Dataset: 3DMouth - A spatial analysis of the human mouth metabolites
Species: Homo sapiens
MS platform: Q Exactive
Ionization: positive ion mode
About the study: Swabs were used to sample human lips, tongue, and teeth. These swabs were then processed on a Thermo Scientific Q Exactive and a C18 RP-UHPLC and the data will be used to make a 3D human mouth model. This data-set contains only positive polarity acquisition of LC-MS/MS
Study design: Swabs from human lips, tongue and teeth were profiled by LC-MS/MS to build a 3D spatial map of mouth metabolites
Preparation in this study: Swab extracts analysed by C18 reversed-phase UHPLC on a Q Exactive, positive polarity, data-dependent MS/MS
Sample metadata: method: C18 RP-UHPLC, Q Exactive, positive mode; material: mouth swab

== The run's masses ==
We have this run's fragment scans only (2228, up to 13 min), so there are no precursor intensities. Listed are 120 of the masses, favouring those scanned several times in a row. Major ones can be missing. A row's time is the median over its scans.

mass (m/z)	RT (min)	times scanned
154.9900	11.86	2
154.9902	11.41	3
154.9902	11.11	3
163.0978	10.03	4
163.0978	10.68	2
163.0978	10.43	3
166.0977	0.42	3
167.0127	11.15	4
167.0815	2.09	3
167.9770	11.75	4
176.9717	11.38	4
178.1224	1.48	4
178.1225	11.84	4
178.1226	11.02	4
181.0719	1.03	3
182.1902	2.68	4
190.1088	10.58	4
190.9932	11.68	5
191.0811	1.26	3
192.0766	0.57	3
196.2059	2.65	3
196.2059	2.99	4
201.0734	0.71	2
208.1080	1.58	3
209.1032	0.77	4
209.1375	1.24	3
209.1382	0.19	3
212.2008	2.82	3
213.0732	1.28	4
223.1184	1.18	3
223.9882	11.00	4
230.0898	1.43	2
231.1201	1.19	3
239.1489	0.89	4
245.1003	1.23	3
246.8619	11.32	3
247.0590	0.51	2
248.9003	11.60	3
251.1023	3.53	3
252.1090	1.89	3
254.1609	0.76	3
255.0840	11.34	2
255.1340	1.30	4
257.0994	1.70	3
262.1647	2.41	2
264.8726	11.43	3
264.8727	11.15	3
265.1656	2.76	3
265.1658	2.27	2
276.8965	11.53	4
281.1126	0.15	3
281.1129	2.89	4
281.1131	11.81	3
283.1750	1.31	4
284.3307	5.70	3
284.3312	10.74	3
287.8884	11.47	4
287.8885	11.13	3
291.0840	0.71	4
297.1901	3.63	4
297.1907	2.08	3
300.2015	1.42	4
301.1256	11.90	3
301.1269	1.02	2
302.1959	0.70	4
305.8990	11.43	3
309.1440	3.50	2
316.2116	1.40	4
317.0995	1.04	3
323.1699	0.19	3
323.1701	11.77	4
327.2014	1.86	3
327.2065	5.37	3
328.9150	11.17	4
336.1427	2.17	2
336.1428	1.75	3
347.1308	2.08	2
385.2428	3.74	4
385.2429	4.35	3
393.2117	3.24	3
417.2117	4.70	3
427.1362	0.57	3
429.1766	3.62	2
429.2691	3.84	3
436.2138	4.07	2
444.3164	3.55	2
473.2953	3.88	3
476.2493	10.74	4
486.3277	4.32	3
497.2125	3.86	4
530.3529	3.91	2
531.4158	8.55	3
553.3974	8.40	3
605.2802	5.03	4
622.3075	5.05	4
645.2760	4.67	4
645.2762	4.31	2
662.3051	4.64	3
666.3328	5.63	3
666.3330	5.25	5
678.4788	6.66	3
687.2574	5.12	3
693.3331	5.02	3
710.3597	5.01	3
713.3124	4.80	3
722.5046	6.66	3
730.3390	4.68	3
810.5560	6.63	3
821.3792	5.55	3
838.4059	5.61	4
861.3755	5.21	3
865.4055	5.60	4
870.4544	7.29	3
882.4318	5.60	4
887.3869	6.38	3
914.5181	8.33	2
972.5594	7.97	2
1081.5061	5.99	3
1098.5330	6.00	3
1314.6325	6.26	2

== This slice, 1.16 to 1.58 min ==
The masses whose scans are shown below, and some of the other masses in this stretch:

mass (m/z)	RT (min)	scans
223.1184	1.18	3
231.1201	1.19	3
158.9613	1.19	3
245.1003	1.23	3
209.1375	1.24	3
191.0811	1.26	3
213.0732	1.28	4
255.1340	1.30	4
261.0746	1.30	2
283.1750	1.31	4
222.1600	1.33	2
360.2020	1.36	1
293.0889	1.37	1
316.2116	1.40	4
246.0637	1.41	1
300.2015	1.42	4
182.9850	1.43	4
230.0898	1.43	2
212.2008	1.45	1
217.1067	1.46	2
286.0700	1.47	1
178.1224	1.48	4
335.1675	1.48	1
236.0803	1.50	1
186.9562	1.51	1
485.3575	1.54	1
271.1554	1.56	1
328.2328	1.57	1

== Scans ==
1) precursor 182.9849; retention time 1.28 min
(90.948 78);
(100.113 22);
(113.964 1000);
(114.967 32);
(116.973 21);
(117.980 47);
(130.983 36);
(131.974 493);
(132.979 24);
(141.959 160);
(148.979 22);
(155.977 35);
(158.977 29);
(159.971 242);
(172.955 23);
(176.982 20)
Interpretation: Likely inorganic or metal-containing ion. Estimated probability 0.80.

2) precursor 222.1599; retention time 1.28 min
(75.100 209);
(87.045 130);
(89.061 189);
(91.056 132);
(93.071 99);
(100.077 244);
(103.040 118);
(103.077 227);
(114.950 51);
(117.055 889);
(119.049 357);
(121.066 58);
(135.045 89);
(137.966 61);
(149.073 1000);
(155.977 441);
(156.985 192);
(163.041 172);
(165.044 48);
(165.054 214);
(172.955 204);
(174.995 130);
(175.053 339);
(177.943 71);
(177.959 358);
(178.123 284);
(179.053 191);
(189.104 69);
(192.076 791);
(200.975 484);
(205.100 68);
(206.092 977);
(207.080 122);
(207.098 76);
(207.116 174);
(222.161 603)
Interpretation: Likely formula C12H19N3O ([M+H]+, ion C12H20N3O+). Some main peaks are unassigned, so the spectrum may be mixed.

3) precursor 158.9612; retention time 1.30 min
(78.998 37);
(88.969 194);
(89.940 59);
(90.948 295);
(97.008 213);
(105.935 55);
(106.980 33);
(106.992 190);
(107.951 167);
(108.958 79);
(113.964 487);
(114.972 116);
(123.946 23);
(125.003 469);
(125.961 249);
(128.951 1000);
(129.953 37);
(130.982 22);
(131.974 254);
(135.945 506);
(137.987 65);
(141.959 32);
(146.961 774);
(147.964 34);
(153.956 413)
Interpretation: Likely inorganic or metal-containing ion. Estimated probability 0.80.

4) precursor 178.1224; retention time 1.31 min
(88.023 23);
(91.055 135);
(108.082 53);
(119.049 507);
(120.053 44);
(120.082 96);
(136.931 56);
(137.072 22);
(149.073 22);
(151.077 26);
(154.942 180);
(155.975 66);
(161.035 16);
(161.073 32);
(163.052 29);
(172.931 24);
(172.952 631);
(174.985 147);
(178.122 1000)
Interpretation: Composition C11H16NO+; not identified further.

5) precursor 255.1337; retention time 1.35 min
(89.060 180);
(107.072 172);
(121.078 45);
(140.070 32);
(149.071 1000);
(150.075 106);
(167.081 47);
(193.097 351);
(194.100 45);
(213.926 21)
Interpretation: Tentatively Cc1ccc(NC(=O)OCCOCCO)cc1N or a related isomer (C12H18N2O4, [M+H]+). Estimated probability 0.51. Class: Benzene and substituted derivatives.
Assigned peaks:
- 193.097 C10H13N2O2+ (loss of C2H6O2)
- 167.081 C8H11N2O2+ (loss of C4H8O2)
- 149.071 C8H9N2O+
- 121.078 C7H9N2+
- 107.072 C4H11O3+
- 89.060 C4H9O2+
Ranked candidates for C12H18N2O4 [M+H]+:
- 0.39 Cc1ccc(NC(=O)OCCOCCO)cc1N
- 0.21 Cc1ccc(N)cc1NC(=O)OCCOCCO
- 0.15 Cc1c(N)cccc1NC(=O)OCCOCCO
- 0.25 something else

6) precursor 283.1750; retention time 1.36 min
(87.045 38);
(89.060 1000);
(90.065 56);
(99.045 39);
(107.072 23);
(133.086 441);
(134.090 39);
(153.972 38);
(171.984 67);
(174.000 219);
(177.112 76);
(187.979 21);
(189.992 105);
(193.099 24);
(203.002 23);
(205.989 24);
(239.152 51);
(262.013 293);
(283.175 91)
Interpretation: [M+H]+ of C12H26O7; best candidate, uncertain: Hexaethylene glycol, OCCOCCOCCOCCOCCOCCO. Estimated probability 0.69. Class: Organooxygen compounds.
Assigned peaks:
- 283.175 precursor
- 239.152 C10H23O6+ (loss of C2H4O)
- 177.112 C8H17O4+
- 89.060 C4H9O2+
Ranked candidates for C12H26O7 [M+H]+:
- 0.69 Hexaethylene glycol, OCCOCCOCCOCCOCCOCCO
- 0.31 something else

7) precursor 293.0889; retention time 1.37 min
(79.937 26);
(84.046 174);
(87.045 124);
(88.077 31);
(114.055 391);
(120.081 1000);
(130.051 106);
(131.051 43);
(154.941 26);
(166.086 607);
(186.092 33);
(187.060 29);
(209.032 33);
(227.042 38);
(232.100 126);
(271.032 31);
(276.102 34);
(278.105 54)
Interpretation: Elutes with scan 5, and the two masses fit one molecule, C12H18N2O4, as [M+H]+ there and [M+K]+ here. So this ion is probably C12H18KN2O4+.
Assigned peaks:
- 166.086 C9H12NO2+
- 131.051 C9H7O+
- 130.051 C5H8NO3+
- 120.081 C8H10N+
- 114.055 C5H8NO2+
- 87.045 C4H7O2+
- 84.046 C4H6NO+

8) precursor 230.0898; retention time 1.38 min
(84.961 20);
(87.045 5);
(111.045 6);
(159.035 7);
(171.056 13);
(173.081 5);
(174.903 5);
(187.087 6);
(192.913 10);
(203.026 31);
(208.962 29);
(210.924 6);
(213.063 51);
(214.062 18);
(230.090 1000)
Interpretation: Composition C10H13N3NaO2+; not identified further. This ion alone may not settle the call.

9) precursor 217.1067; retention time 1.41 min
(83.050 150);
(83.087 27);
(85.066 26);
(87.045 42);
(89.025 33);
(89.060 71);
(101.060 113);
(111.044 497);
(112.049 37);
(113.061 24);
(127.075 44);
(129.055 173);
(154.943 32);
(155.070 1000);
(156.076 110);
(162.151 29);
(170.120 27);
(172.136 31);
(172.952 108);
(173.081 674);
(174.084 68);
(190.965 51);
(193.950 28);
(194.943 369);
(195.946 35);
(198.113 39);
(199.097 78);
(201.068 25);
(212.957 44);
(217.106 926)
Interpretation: Best ion formula, uncertain: C10H17O5+. Estimated probability 0.86.
Assigned peaks:
- 217.106 precursor
- 199.097 C10H15O4+ (loss of H2O)
- 173.081 C8H13O4+ (loss of C2H4O)
- 129.055 C6H9O3+ (loss of C4H8O2)
- 127.075 C7H11O2+ (loss of C3H6O3)
- 111.044 C6H7O2+
- 101.060 C5H9O2+
- 89.060 C4H9O2+
- 87.045 C4H7O2+
- 83.050 C5H7O+

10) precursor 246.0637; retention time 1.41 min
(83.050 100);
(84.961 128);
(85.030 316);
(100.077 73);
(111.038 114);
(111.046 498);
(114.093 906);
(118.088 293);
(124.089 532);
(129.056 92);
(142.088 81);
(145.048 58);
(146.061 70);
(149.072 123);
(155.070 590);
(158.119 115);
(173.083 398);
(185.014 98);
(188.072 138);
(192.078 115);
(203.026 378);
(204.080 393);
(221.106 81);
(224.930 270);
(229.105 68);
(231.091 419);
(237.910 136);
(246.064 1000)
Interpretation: Best ion formula, uncertain: C10H13KN3O2+. This ion alone may not settle the call. Estimated probability 0.86.
Assigned peaks:
- 246.064 precursor
- 192.078 C9H10N3O2+ (loss of CH3K)
- 185.014 C8H6KN2O+ (loss of C2H7NO)
- 149.072 C8H9N2O+ (loss of C2H4KNO)
- 146.061 C9H8NO+
- 142.088 C7H12NO2+
- 114.093 C6H12NO+
- 111.046 C6H7O2+
- 100.077 C5H10NO+
- 85.030 C4H5O2+
- 83.050 C5H7O+

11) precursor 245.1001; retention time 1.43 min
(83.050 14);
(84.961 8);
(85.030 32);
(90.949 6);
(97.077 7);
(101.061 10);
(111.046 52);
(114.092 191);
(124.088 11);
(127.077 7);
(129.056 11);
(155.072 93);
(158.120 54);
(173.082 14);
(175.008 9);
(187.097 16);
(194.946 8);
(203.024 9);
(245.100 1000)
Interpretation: Best ion formula, uncertain: C10H14N4NaO2+. This scan alone may not settle the call. Estimated probability 0.78.
Assigned peaks:
- 245.100 precursor
- 173.082 C9H9N4+
- 114.092 C6H12NO+
- 111.046 C6H7O2+
- 101.061 C5H9O2+
- 85.030 C4H5O2+
- 83.050 C5H7O+

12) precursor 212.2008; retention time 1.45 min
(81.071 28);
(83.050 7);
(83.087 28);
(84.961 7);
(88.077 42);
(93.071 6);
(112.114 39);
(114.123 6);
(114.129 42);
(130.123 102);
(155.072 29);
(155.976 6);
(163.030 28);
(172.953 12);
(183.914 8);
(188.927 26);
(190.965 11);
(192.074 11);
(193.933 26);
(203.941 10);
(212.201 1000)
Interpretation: Likely formula C13H25NO ([M+H]+, ion C13H26NO+). Estimated probability 0.87.
Assigned peaks:
- 212.201 precursor
- 130.123 C7H16NO+ (loss of C6H10)
- 114.129 C7H16N+ (loss of C6H10O)
- 112.114 C7H14N+
- 93.071 C7H9+
- 88.077 C4H10NO+
- 83.087 C6H11+
- 83.050 C5H7O+
- 81.071 C6H9+
Ranked candidates for C13H25NO [M+H]+:
- 0.11 N-cyclohexyl-N,4-dimethylpentanamide, CC(C)CCC(=O)N(C)C1CCCCC1
- 0.89 something else

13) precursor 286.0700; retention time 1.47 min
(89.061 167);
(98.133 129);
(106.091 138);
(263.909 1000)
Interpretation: Likely inorganic or metal-containing ion. This scan alone may not settle the call. Estimated probability 0.78.

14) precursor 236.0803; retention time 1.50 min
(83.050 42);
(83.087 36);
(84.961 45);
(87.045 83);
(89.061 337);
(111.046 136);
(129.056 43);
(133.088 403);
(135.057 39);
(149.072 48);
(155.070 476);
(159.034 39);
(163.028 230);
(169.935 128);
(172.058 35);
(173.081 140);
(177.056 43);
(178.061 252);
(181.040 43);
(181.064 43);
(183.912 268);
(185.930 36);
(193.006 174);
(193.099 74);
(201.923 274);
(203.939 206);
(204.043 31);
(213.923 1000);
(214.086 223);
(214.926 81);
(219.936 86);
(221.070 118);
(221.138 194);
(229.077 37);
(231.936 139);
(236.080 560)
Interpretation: Small ions: 89.061 C4H9O2+, 87.045 C4H7O2+.

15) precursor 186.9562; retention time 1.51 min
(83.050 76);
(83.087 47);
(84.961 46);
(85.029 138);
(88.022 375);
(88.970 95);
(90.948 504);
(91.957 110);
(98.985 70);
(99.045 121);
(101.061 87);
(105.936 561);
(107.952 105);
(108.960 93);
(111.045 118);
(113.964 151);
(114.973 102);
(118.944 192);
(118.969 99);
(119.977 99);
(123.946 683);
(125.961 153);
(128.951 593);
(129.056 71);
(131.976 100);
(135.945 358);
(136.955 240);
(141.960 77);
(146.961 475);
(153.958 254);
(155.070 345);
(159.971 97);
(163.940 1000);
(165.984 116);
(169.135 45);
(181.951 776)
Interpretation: Likely inorganic or metal-containing ion. Estimated probability 0.80.

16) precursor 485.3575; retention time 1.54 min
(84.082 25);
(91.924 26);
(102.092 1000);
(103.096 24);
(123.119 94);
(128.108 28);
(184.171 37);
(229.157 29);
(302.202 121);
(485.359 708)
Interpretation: [M+H]+ of C26H48N2O6, probably CC1(C)CC(OC(=O)CCC(=O)OC2CC(C)(C)N(CCO)C(C)(C)C2)CC(C)(C)N1CCO. Estimated probability 0.72. Class: Piperidines.
Assigned peaks:
- 485.359 precursor
- 123.119 C9H15+
- 102.092 C5H12NO+
Ranked candidates for C26H48N2O6 [M+H]+:
- 0.72 CC1(C)CC(OC(=O)CCC(=O)OC2CC(C)(C)N(CCO)C(C)(C)C2)CC(C)(C)N1CCO
- 0.04 CCON1C(C)(C)CC(OC(=O)CCC(=O)OC2CC(C)(C)N(OCC)C(C)(C)C2)CC1(C)C
- 0.24 something else

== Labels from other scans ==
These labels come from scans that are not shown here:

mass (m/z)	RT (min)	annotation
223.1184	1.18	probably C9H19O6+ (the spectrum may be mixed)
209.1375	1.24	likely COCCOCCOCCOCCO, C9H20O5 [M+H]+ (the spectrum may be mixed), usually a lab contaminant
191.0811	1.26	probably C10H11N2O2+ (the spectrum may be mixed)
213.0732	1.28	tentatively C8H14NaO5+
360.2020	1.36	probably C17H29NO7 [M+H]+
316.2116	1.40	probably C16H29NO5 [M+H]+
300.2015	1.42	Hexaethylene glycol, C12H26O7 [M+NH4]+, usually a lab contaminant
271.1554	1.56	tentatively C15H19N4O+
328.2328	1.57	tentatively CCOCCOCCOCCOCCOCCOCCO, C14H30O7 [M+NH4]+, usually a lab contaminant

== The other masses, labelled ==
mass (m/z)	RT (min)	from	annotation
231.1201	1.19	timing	probably [M+Na]+ of the molecule that gives 209.1375 (likely COCCOCCOCCOCCO), usually a lab contaminant
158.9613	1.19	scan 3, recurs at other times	probably an inorganic or metal-containing ion (perhaps background, or a peak's tail)
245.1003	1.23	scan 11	tentatively C10H14N4NaO2+
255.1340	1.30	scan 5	tentatively Cc1ccc(NC(=O)OCCOCCO)cc1N or an isomer, C12H18N2O4 [M+H]+
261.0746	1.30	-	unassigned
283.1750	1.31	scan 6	tentatively Hexaethylene glycol, C12H26O7 [M+H]+, usually a lab contaminant
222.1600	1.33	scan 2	probably C12H19N3O [M+H]+ (the spectrum may be mixed)
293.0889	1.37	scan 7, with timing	probably [M+K]+ of the molecule that gives 255.1340 (tentatively Cc1ccc(NC(=O)OCCOCCO)cc1N or an isomer)
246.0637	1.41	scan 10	tentatively C10H13KN3O2+
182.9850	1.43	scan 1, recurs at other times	probably an inorganic or metal-containing ion (perhaps background, or a peak's tail)
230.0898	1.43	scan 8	probably C10H13N3NaO2+
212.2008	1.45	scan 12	probably C13H25NO [M+H]+
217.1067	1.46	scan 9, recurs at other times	tentatively C10H17O5+ (perhaps background, or a peak's tail)
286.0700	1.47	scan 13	probably an inorganic or metal-containing ion
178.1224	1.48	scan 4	probably C11H16NO+
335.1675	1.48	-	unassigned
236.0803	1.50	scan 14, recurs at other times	unassigned (perhaps background, or a peak's tail)
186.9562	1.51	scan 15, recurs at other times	probably an inorganic or metal-containing ion (perhaps background, or a peak's tail)
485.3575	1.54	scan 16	likely CC1(C)CC(OC(=O)CCC(=O)OC2CC(C)(C)N(CCO)C(C)(C)C2)CC(C)(C)N1CCO, C26H48N2O6 [M+H]+, usually a lab contaminant

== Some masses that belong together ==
- At 1.24 min, 2 masses probably come from one molecule, likely COCCOCCOCCOCCO (C9H20O5), usually a lab contaminant: 209.1375 [M+H]+ and 231.1201 [M+Na]+.
- At 1.30 min, 2 masses probably come from one molecule, tentatively Cc1ccc(NC(=O)OCCOCCO)cc1N or an isomer (C12H18N2O4): 255.1340 [M+H]+ and 293.0889 [M+K]+.